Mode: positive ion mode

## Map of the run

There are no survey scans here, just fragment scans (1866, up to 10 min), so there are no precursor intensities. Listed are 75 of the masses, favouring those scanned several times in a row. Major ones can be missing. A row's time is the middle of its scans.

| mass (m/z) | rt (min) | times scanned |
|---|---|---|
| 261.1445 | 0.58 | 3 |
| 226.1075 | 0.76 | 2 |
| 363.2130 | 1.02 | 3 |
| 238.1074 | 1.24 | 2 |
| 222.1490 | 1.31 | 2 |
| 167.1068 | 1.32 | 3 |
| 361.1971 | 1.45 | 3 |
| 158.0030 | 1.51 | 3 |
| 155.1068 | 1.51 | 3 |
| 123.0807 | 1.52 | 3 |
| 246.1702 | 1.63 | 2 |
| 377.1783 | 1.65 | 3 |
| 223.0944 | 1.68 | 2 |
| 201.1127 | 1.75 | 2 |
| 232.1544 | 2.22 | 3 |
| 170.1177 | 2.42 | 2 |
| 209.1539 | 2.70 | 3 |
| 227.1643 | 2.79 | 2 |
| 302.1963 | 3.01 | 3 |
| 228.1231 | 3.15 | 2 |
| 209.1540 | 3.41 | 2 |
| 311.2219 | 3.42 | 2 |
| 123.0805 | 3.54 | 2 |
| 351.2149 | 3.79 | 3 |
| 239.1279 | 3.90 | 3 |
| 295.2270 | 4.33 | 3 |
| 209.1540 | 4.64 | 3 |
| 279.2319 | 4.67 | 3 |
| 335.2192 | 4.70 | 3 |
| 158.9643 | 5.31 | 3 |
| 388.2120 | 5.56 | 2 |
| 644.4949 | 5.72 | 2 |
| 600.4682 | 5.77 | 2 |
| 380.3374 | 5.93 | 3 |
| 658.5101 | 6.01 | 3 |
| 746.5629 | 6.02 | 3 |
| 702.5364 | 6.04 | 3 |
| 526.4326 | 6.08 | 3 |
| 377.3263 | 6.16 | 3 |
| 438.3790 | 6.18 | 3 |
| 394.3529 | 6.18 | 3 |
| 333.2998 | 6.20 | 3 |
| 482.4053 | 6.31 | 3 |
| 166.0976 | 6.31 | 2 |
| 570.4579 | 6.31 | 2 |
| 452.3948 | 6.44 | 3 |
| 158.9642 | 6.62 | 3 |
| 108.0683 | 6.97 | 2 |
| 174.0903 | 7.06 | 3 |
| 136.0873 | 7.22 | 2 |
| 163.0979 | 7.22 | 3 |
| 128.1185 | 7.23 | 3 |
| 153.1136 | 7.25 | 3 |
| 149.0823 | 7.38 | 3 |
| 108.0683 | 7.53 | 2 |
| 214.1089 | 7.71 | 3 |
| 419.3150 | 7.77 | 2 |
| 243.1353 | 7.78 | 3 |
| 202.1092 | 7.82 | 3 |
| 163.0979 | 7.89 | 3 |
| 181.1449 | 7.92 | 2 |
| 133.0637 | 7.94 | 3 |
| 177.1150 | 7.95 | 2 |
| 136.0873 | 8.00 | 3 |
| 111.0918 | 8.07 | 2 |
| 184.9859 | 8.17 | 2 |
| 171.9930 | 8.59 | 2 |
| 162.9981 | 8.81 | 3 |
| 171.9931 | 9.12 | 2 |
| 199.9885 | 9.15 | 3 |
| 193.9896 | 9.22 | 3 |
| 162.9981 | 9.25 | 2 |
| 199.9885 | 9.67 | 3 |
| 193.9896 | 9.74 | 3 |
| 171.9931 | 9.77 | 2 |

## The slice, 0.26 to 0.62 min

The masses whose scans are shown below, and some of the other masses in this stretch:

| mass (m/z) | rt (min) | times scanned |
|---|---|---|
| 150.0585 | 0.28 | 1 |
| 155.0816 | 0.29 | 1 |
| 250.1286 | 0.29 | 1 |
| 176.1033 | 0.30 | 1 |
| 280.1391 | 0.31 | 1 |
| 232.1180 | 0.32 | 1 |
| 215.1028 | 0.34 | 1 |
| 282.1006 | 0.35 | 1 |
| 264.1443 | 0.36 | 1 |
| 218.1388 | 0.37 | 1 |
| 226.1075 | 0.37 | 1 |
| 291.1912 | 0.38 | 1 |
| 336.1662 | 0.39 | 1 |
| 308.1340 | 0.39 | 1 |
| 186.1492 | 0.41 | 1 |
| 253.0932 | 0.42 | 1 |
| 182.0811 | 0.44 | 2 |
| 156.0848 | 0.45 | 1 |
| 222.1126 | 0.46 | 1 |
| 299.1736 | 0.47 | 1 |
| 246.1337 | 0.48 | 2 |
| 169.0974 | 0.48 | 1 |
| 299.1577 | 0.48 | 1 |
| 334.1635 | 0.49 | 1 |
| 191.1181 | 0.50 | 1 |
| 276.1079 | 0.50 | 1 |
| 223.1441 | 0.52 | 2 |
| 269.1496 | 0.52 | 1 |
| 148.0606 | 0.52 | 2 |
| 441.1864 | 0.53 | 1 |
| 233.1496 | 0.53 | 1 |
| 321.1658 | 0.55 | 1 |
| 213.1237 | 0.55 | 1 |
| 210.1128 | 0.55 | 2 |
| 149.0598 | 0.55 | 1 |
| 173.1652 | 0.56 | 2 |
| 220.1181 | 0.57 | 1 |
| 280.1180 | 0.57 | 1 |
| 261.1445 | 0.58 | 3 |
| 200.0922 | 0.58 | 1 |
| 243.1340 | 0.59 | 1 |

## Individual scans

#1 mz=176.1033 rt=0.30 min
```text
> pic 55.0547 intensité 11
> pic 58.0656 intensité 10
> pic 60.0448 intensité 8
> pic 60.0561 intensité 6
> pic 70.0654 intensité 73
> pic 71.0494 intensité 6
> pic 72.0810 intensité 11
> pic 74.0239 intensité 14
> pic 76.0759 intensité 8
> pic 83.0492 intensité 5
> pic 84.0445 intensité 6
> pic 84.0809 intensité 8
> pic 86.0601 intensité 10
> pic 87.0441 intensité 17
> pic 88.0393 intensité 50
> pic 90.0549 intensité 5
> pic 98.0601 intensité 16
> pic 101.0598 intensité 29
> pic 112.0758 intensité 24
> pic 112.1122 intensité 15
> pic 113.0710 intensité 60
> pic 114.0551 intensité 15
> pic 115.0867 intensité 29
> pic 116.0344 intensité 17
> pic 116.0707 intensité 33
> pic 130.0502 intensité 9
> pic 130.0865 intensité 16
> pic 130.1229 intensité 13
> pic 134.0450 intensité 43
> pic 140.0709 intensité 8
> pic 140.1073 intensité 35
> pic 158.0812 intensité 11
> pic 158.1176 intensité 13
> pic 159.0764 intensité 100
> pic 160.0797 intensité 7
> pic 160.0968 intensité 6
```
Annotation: Ion formula C6H14N3O3+; adduct and structure open. Likely class: Carboxylic acids and derivatives.
Peaks:
  159.0764 C6H11N2O3+ (loss of NH3)
  130.0502 C5H8NO3+ (loss of CH6N2)
  116.0707 C5H10NO2+ (loss of CH4N2O)
  116.0344 C4H6NO3+ (loss of C2H8N2)
  115.0867 C5H11N2O+ (loss of CH3NO2)
  114.0551 C5H8NO2+ (loss of CH6N2O)
  113.0710 C5H9N2O+ (loss of CH5NO2)
  101.0598 C5H9O2+ (loss of CH5N3O)
  98.0601 C5H8NO+ (loss of CH6N2O2)
  90.0549 C3H8NO2+ (loss of C3H6N2O)
  88.0393 C3H6NO2+ (loss of C3H8N2O)
  87.0441 C4H7O2+ (loss of C2H7N3O)
  86.0601 C4H8NO+ (loss of C2H6N2O2)
  84.0809 C5H10N+ (loss of CH4N2O3)
  84.0445 C4H6NO+ (loss of C2H8N2O2)
  83.0492 C5H7O+ (loss of CH7N3O2)
  76.0759 C3H10NO+
  74.0239 C2H4NO2+
  72.0810 C4H10N+
  71.0494 C4H7O+
  70.0654 C4H8N+
  60.0448 C2H6NO+
  58.0656 C3H8N+
  55.0547 C4H7+

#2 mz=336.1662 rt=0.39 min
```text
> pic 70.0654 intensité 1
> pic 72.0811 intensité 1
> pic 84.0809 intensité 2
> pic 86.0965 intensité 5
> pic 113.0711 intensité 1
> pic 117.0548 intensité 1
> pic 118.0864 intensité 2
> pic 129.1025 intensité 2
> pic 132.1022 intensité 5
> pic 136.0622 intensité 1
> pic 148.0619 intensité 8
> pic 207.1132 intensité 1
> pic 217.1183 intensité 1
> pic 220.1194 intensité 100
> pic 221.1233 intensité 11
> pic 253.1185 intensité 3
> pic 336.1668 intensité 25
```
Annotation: Likely formula C15H21N5O4 ([M+H]+, ion C15H22N5O4+). Likely class: Purine nucleosides.
Peaks:
  336.1668 C15H22N5O4+ precursor
  220.1194 C10H14N5O+
  148.0619 C6H6N5+
  132.1022 C6H14NO2+
  86.0965 C5H12N+

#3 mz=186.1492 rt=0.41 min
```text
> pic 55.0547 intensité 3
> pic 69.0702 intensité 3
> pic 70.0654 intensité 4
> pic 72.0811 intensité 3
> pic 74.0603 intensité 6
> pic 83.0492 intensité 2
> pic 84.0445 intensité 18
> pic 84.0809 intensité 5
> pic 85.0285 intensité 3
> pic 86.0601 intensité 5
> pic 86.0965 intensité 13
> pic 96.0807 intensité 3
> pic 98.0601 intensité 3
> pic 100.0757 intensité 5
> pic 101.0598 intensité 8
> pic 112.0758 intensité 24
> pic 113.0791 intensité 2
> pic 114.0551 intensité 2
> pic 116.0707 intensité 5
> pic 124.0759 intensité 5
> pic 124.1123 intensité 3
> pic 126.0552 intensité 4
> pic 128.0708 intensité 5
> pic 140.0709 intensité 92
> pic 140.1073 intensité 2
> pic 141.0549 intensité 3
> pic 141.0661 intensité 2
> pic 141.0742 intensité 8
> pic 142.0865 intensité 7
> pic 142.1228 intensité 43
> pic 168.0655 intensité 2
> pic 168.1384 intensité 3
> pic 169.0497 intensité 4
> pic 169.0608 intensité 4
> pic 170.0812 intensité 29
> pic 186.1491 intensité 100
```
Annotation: Ion formula C10H20NO2+; adduct and structure open.

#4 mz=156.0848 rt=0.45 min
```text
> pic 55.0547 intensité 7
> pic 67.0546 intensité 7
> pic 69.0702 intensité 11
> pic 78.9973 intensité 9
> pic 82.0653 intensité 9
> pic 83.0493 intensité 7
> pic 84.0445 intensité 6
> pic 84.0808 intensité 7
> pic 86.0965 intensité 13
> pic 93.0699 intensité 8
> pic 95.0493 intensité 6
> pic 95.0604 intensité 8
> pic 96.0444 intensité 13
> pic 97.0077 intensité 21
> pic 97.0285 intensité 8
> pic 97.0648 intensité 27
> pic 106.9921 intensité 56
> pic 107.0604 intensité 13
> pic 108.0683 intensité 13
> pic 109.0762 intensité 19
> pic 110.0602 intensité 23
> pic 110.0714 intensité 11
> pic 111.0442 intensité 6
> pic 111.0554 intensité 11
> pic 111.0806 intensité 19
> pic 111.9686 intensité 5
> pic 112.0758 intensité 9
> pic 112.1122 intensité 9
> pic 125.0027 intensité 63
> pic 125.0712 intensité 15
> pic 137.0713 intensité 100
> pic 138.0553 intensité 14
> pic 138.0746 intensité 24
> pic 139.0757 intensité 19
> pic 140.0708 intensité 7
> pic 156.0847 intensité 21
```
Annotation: Likely formula C7H10N2O2 ([M+H]+, ion C7H11N2O2+). The selected precursor is its M+1 isotope peak.

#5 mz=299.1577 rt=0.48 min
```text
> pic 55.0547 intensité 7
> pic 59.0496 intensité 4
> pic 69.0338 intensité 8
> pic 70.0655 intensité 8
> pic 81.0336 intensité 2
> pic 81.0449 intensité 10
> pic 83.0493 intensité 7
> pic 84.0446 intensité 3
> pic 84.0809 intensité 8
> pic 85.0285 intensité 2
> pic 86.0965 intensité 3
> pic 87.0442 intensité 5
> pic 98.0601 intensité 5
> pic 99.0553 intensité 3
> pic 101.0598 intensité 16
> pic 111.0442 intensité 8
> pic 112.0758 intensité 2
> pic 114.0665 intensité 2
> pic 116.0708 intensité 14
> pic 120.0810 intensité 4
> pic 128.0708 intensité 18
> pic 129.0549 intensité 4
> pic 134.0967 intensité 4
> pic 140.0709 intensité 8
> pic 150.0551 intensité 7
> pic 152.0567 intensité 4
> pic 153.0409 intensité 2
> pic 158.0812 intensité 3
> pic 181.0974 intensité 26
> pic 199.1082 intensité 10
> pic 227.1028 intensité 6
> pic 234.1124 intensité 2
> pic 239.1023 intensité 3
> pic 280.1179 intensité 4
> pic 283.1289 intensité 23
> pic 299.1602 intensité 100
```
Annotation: Low-mass fragments fit 158.0812 C7H12NO3+, 134.0967 C9H12N+, 129.0549 C6H9O3+, 128.0708 C6H10NO2+, 120.0810 C8H10N+, 116.0708 C5H10NO2+, 114.0665 C4H8N3O+, 112.0758 C6H10NO+, 101.0598 C5H9O2+, 99.0553 C4H7N2O+, 98.0601 C5H8NO+, 87.0442 C4H7O2+, 86.0965 C5H12N+, 85.0285 C4H5O2+, 84.0809 C5H10N+, 84.0446 C4H6NO+, 83.0493 C5H7O+, 81.0449 C4H5N2+, 81.0336 C5H5O+, 70.0655 C4H8N+, 69.0338 C4H5O+, 59.0496 C3H7O+, 55.0547 C4H7+. No formula scored well. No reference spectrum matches.

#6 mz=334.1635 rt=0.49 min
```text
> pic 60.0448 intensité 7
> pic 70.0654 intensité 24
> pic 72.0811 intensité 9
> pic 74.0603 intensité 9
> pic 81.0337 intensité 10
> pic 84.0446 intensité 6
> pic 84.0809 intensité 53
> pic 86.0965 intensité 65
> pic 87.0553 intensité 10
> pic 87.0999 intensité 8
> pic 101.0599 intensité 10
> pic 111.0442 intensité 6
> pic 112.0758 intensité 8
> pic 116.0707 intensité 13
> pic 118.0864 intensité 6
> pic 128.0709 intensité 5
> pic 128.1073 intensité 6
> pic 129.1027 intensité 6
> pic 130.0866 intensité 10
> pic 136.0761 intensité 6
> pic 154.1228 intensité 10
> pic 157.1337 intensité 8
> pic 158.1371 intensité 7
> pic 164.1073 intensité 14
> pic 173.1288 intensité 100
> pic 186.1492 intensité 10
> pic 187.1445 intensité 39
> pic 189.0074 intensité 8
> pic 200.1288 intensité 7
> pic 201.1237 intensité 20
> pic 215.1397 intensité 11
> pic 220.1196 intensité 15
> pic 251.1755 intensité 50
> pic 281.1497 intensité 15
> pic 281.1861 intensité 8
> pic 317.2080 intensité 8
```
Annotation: Low-mass fragments fit 173.1288 C8H17N2O2+, 164.1073 C10H14NO+, 157.1337 C8H17N2O+, 154.1228 C9H16NO+, 136.0761 C8H10NO+, 130.0866 C6H12NO2+, 129.1027 C6H13N2O+, 128.1073 C7H14NO+, 128.0709 C6H10NO2+, 118.0864 C5H12NO2+, 116.0707 C5H10NO2+, 112.0758 C6H10NO+, 111.0442 C6H7O2+, 101.0599 C5H9O2+, 87.0553 C3H7N2O+, 86.0965 C5H12N+, 84.0809 C5H10N+, 84.0446 C4H6NO+, 81.0337 C5H5O+, 74.0603 C3H8NO+, 72.0811 C4H10N+, 70.0654 C4H8N+, 60.0448 C2H6NO+. No formula scored well. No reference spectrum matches.

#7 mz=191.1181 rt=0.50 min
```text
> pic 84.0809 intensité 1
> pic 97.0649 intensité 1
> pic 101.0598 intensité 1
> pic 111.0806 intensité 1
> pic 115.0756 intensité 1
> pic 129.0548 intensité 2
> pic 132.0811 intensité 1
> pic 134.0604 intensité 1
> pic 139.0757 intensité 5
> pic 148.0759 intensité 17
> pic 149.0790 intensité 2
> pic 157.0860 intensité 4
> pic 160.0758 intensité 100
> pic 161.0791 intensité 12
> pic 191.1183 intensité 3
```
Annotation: [M+H]+ of C11H14N2O, probably N-Methylserotonin, CNCCc1c[nH]c2ccc(O)cc12. Likely class: Indoles and derivatives.
Peaks:
  191.1183 C11H15N2O+ precursor
  160.0758 C10H10NO+ (loss of CH5N)
  148.0759 C9H10NO+ (loss of C2H5N)
Structure candidates for C11H14N2O [M+H]+, most likely first:
  N-Methylserotonin, CNCCc1c[nH]c2ccc(O)cc12, p=0.78
  something else, p=0.22

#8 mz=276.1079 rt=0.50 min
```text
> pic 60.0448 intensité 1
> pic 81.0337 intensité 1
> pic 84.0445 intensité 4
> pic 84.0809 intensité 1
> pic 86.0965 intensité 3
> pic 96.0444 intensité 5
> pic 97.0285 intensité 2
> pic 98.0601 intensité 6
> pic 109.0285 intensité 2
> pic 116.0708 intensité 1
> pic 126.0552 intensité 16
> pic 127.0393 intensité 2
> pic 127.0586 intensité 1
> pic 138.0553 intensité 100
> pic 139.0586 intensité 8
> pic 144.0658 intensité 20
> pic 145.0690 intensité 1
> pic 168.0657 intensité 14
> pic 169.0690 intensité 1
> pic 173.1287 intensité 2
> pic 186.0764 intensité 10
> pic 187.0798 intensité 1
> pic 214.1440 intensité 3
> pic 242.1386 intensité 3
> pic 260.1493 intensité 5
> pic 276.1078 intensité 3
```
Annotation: [M+H-H2O]+ of C11H19NO8, probably N-Acetylmuramic Acid, CC(=O)NC1C(O)OC(CO)C(O)C1OC(C)C(=O)O. Likely class: Organooxygen compounds.
Peaks:
  276.1078 C11H18NO7+ precursor
  186.0764 C8H12NO4+ (loss of C3H6O3)
  168.0657 C8H10NO3+
  144.0658 C6H10NO3+
  138.0553 C7H8NO2+
  126.0552 C6H8NO2+
  98.0601 C5H8NO+
  96.0444 C5H6NO+
Structure candidates, most likely first:
  N-Acetylmuramic Acid, CC(=O)NC1C(O)OC(CO)C(O)C1OC(C)C(=O)O as [M+H-H2O]+, p=0.76
  CC(O)=NC1C2OCC(O2)C(O)C1OC(C)C(=O)O as [M+H]+, p=0.13
  something else, p=0.11

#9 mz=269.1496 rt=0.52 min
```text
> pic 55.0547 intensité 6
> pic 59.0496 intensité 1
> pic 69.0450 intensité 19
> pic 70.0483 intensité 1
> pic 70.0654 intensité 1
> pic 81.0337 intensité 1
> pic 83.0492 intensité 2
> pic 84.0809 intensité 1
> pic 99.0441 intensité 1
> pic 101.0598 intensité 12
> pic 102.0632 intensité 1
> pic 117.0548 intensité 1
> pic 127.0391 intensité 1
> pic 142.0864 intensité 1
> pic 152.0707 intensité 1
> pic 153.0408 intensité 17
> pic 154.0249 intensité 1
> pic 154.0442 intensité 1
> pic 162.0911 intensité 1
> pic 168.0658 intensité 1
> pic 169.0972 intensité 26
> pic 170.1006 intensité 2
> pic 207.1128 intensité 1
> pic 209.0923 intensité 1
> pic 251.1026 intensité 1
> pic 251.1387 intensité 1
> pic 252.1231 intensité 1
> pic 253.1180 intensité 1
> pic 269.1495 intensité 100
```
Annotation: Ion formula probably C13H21N2O4+.
Peaks:
  269.1495 C13H21N2O4+ precursor
  169.0972 C8H13N2O2+
  117.0548 C5H9O3+
  101.0598 C5H9O2+
  99.0441 C5H7O2+
  84.0809 C5H10N+
  83.0492 C5H7O+
  69.0450 C3H5N2+
  55.0547 C4H7+
Structure candidates for C13H21N2O4 [M]+, most likely first:
  O=C(O)CCCCn1cc[n+](CCCCC(=O)O)c1 (in silico), p=0.17
  something else, p=0.83

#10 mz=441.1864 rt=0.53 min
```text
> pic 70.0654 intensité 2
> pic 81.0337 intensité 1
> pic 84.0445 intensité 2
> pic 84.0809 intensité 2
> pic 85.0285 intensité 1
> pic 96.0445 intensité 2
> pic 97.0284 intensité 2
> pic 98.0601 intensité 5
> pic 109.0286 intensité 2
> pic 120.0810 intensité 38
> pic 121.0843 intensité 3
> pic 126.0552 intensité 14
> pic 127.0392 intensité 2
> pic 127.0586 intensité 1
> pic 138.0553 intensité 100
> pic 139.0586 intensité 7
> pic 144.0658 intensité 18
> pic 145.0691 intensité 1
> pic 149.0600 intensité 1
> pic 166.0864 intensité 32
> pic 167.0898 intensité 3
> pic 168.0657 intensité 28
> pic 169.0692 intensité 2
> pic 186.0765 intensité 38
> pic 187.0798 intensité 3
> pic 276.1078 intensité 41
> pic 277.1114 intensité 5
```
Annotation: Likely formula C20H28N2O9 ([M+H]+, ion C20H29N2O9+).
Peaks:
  276.1078 C11H18NO7+
  186.0765 C8H12NO4+
  168.0657 C8H10NO3+
  166.0864 C9H12NO2+
  144.0658 C6H10NO3+
  138.0553 C7H8NO2+
  126.0552 C6H8NO2+
  120.0810 C8H10N+
  98.0601 C5H8NO+

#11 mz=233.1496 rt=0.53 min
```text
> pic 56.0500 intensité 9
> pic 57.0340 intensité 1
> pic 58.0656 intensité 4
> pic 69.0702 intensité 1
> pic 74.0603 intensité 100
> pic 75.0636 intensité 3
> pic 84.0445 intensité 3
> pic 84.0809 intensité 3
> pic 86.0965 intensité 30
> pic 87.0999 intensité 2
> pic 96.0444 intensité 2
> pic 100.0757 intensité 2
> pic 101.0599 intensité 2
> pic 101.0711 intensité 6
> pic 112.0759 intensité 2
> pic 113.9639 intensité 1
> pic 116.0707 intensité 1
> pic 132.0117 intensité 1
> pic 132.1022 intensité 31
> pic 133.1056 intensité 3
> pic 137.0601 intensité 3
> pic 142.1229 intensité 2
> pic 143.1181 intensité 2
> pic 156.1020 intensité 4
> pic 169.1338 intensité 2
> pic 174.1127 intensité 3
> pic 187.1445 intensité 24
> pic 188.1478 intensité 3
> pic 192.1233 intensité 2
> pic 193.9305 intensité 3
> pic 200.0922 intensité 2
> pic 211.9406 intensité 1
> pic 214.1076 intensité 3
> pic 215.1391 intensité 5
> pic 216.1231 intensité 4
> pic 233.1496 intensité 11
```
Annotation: Likely formula C10H20N2O4 ([M+H]+, ion C10H21N2O4+). Likely class: Carboxylic acids and derivatives.
Peaks:
  233.1496 C10H21N2O4+ precursor
  216.1231 C10H18NO4+ (loss of NH3)
  215.1391 C10H19N2O3+ (loss of H2O)
  187.1445 C9H19N2O2+ (loss of CH2O2)
  132.1022 C6H14NO2+
  101.0711 C4H9N2O+
  86.0965 C5H12N+
  74.0603 C3H8NO+
  56.0500 C3H6N+

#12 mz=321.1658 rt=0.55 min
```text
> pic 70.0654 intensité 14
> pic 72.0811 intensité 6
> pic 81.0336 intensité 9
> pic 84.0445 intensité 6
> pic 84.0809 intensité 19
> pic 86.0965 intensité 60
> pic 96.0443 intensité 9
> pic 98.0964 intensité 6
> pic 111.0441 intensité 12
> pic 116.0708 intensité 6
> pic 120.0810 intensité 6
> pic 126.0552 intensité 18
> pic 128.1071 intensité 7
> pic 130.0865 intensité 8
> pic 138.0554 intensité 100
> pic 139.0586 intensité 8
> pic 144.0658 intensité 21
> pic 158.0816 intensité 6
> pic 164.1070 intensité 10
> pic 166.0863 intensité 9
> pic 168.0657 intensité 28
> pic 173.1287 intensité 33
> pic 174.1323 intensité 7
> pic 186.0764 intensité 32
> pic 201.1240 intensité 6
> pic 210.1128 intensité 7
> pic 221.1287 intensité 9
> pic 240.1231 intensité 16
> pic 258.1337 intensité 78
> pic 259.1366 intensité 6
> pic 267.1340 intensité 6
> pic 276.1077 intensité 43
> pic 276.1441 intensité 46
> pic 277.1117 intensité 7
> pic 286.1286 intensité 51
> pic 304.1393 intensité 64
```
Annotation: Likely formula C13H24N2O7 ([M+H]+, ion C13H25N2O7+).
Peaks:
  304.1393 C13H22NO7+ (loss of NH3)
  286.1286 C13H20NO6+ (loss of H2O + NH3)
  276.1441 C12H22NO6+ (loss of CH3NO)
  276.1077 C11H18NO7+ (loss of C2H7N)
  267.1340 C13H19N2O4+ (loss of 3 H2O)
  258.1337 C12H20NO5+ (loss of CH5NO2)
  240.1231 C12H18NO4+
  221.1287 C12H17N2O2+
  210.1128 C11H16NO3+
  201.1240 C9H17N2O3+
  186.0764 C8H12NO4+
  173.1287 C8H17N2O2+
  168.0657 C8H10NO3+
  166.0863 C9H12NO2+
  164.1070 C10H14NO+
  158.0816 C7H12NO3+
  144.0658 C6H10NO3+
  138.0554 C7H8NO2+
  130.0865 C6H12NO2+
  128.1071 C7H14NO+
  126.0552 C6H8NO2+
  120.0810 C8H10N+
  116.0708 C5H10NO2+
  111.0441 C6H7O2+
  98.0964 C6H12N+
  96.0443 C5H6NO+
  86.0965 C5H12N+
  84.0809 C5H10N+
  84.0445 C4H6NO+
  81.0336 C5H5O+
  72.0811 C4H10N+
  70.0654 C4H8N+

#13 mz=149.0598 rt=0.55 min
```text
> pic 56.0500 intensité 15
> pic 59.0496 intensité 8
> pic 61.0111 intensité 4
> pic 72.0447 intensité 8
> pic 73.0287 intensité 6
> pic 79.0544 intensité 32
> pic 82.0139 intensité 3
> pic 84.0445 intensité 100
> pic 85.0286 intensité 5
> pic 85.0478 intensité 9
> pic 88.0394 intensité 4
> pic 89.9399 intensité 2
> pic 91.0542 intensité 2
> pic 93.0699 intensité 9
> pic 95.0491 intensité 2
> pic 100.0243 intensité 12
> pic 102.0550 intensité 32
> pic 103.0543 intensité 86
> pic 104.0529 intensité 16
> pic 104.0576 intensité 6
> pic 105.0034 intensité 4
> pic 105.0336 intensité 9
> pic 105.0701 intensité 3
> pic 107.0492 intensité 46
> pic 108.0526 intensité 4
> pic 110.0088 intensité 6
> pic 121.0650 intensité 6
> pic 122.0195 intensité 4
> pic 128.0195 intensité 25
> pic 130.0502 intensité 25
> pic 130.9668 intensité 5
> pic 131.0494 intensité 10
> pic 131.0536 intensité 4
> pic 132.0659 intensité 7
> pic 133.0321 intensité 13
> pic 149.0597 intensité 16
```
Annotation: Likely formula C9H8O2 ([M+H]+, ion C9H9O2+). Much of the strong signal is not assigned to this ion.

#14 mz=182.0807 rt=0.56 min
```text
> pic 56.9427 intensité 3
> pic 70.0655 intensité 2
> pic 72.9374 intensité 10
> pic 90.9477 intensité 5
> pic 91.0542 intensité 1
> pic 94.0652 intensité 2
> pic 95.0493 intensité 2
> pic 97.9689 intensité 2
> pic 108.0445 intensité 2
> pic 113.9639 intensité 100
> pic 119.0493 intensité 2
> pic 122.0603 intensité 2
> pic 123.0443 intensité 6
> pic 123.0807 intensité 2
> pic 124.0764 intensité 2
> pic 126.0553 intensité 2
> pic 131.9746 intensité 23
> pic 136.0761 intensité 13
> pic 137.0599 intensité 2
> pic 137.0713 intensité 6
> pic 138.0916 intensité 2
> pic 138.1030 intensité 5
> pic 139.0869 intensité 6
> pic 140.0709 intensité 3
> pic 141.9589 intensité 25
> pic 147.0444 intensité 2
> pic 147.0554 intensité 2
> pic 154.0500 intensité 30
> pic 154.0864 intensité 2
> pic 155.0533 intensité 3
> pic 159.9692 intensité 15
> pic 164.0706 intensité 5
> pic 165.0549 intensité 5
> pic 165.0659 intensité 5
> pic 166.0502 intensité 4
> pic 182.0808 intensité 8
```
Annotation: Ion formula probably C9H12NO3+. This scan alone may not settle the call. Much of the strong signal is not assigned to this ion.

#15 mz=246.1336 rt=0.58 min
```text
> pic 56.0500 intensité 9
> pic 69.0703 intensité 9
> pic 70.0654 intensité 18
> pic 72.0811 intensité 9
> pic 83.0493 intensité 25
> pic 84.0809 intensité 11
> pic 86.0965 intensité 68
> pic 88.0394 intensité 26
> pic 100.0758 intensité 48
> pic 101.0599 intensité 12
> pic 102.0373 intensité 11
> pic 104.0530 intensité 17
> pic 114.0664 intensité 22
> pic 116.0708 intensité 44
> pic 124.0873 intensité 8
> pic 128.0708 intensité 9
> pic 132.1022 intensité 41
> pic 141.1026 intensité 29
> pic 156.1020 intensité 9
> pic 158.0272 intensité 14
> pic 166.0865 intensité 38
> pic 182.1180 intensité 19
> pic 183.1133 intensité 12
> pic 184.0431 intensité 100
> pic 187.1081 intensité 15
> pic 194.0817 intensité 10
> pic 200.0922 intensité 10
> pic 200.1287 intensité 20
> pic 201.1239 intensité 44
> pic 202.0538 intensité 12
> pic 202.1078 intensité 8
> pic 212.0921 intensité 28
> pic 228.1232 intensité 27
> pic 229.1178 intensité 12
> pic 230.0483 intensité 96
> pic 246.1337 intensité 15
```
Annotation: Likely formula C11H19NO5 ([M+H]+, ion C11H20NO5+). Likely class: Carboxylic acids and derivatives.
Peaks:
  246.1337 C11H20NO5+ precursor
  228.1232 C11H18NO4+ (loss of H2O)
  212.0921 C10H14NO4+
  202.1078 C9H16NO4+ (loss of C2H4O)
  200.1287 C10H18NO3+ (loss of CH2O2)
  200.0922 C9H14NO4+ (loss of C2H6O)
  194.0817 C10H12NO3+
  182.1180 C10H16NO2+ (loss of CH2O2 + H2O)
  166.0865 C9H12NO2+
  156.1020 C8H14NO2+ (loss of C3H6O3)
  132.1022 C6H14NO2+
  128.0708 C6H10NO2+
  116.0708 C5H10NO2+
  101.0599 C5H9O2+
  100.0758 C5H10NO+
  88.0394 C3H6NO2+
  86.0965 C5H12N+
  84.0809 C5H10N+
  83.0493 C5H7O+
  72.0811 C4H10N+
  70.0654 C4H8N+
  69.0703 C5H9+
  56.0500 C3H6N+

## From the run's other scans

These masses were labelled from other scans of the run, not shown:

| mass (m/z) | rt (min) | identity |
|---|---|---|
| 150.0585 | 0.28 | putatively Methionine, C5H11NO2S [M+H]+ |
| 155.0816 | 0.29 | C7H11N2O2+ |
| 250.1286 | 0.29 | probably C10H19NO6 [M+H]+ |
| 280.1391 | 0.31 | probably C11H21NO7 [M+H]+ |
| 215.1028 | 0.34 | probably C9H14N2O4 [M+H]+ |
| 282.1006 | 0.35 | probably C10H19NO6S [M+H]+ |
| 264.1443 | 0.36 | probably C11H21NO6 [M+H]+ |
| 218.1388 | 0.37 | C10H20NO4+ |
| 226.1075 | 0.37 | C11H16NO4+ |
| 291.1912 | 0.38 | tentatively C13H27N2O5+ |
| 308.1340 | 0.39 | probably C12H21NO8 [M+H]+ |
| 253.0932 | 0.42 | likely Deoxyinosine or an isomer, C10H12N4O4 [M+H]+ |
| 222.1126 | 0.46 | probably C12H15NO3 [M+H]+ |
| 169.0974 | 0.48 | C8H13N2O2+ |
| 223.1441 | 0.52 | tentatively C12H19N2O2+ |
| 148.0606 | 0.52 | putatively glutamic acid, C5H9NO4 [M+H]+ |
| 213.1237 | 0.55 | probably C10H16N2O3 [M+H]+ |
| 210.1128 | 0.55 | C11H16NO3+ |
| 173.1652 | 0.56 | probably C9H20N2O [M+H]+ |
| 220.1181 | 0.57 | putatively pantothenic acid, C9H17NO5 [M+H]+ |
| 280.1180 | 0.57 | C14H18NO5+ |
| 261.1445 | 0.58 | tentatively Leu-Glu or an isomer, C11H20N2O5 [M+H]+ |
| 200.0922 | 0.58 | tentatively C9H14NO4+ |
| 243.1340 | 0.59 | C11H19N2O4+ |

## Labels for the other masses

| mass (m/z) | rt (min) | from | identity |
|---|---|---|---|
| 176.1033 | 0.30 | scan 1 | C6H14N3O3+ |
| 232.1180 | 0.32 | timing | probably [M+H-H2O]+ of the molecule that gives 250.1286 (C10H19NO6) |
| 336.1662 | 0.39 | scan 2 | probably C15H21N5O4 [M+H]+ |
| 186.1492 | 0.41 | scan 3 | probably C10H20NO2+ |
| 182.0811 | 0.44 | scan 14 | tentatively C9H12NO3+ (the spectrum may be mixed) |
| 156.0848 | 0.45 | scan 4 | perhaps an isotope peak of C7H11N2O2+ |
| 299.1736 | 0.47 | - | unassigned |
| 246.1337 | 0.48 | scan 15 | probably C11H19NO5 [M+H]+ |
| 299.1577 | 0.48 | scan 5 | unassigned |
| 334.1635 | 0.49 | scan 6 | unassigned |
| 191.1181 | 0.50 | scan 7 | likely N-Methylserotonin, C11H14N2O [M+H]+ |
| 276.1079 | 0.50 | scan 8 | likely N-Acetylmuramic Acid, C11H19NO8 [M+H-H2O]+ |
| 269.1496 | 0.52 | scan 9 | tentatively C13H21N2O4+ |
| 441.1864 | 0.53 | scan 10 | probably C20H28N2O9 [M+H]+ |
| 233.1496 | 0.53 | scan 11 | probably C10H20N2O4 [M+H]+ |
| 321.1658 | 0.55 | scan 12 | probably C13H24N2O7 [M+H]+ |
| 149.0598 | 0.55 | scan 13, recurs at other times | probably C9H8O2 [M+H]+ (the spectrum may be mixed) (perhaps background, or a peak's tail) |

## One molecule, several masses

- At 0.29 min, 2 masses probably come from one molecule, C10H19NO6: 250.1286 [M+H]+ and 232.1180 [M+H-H2O]+.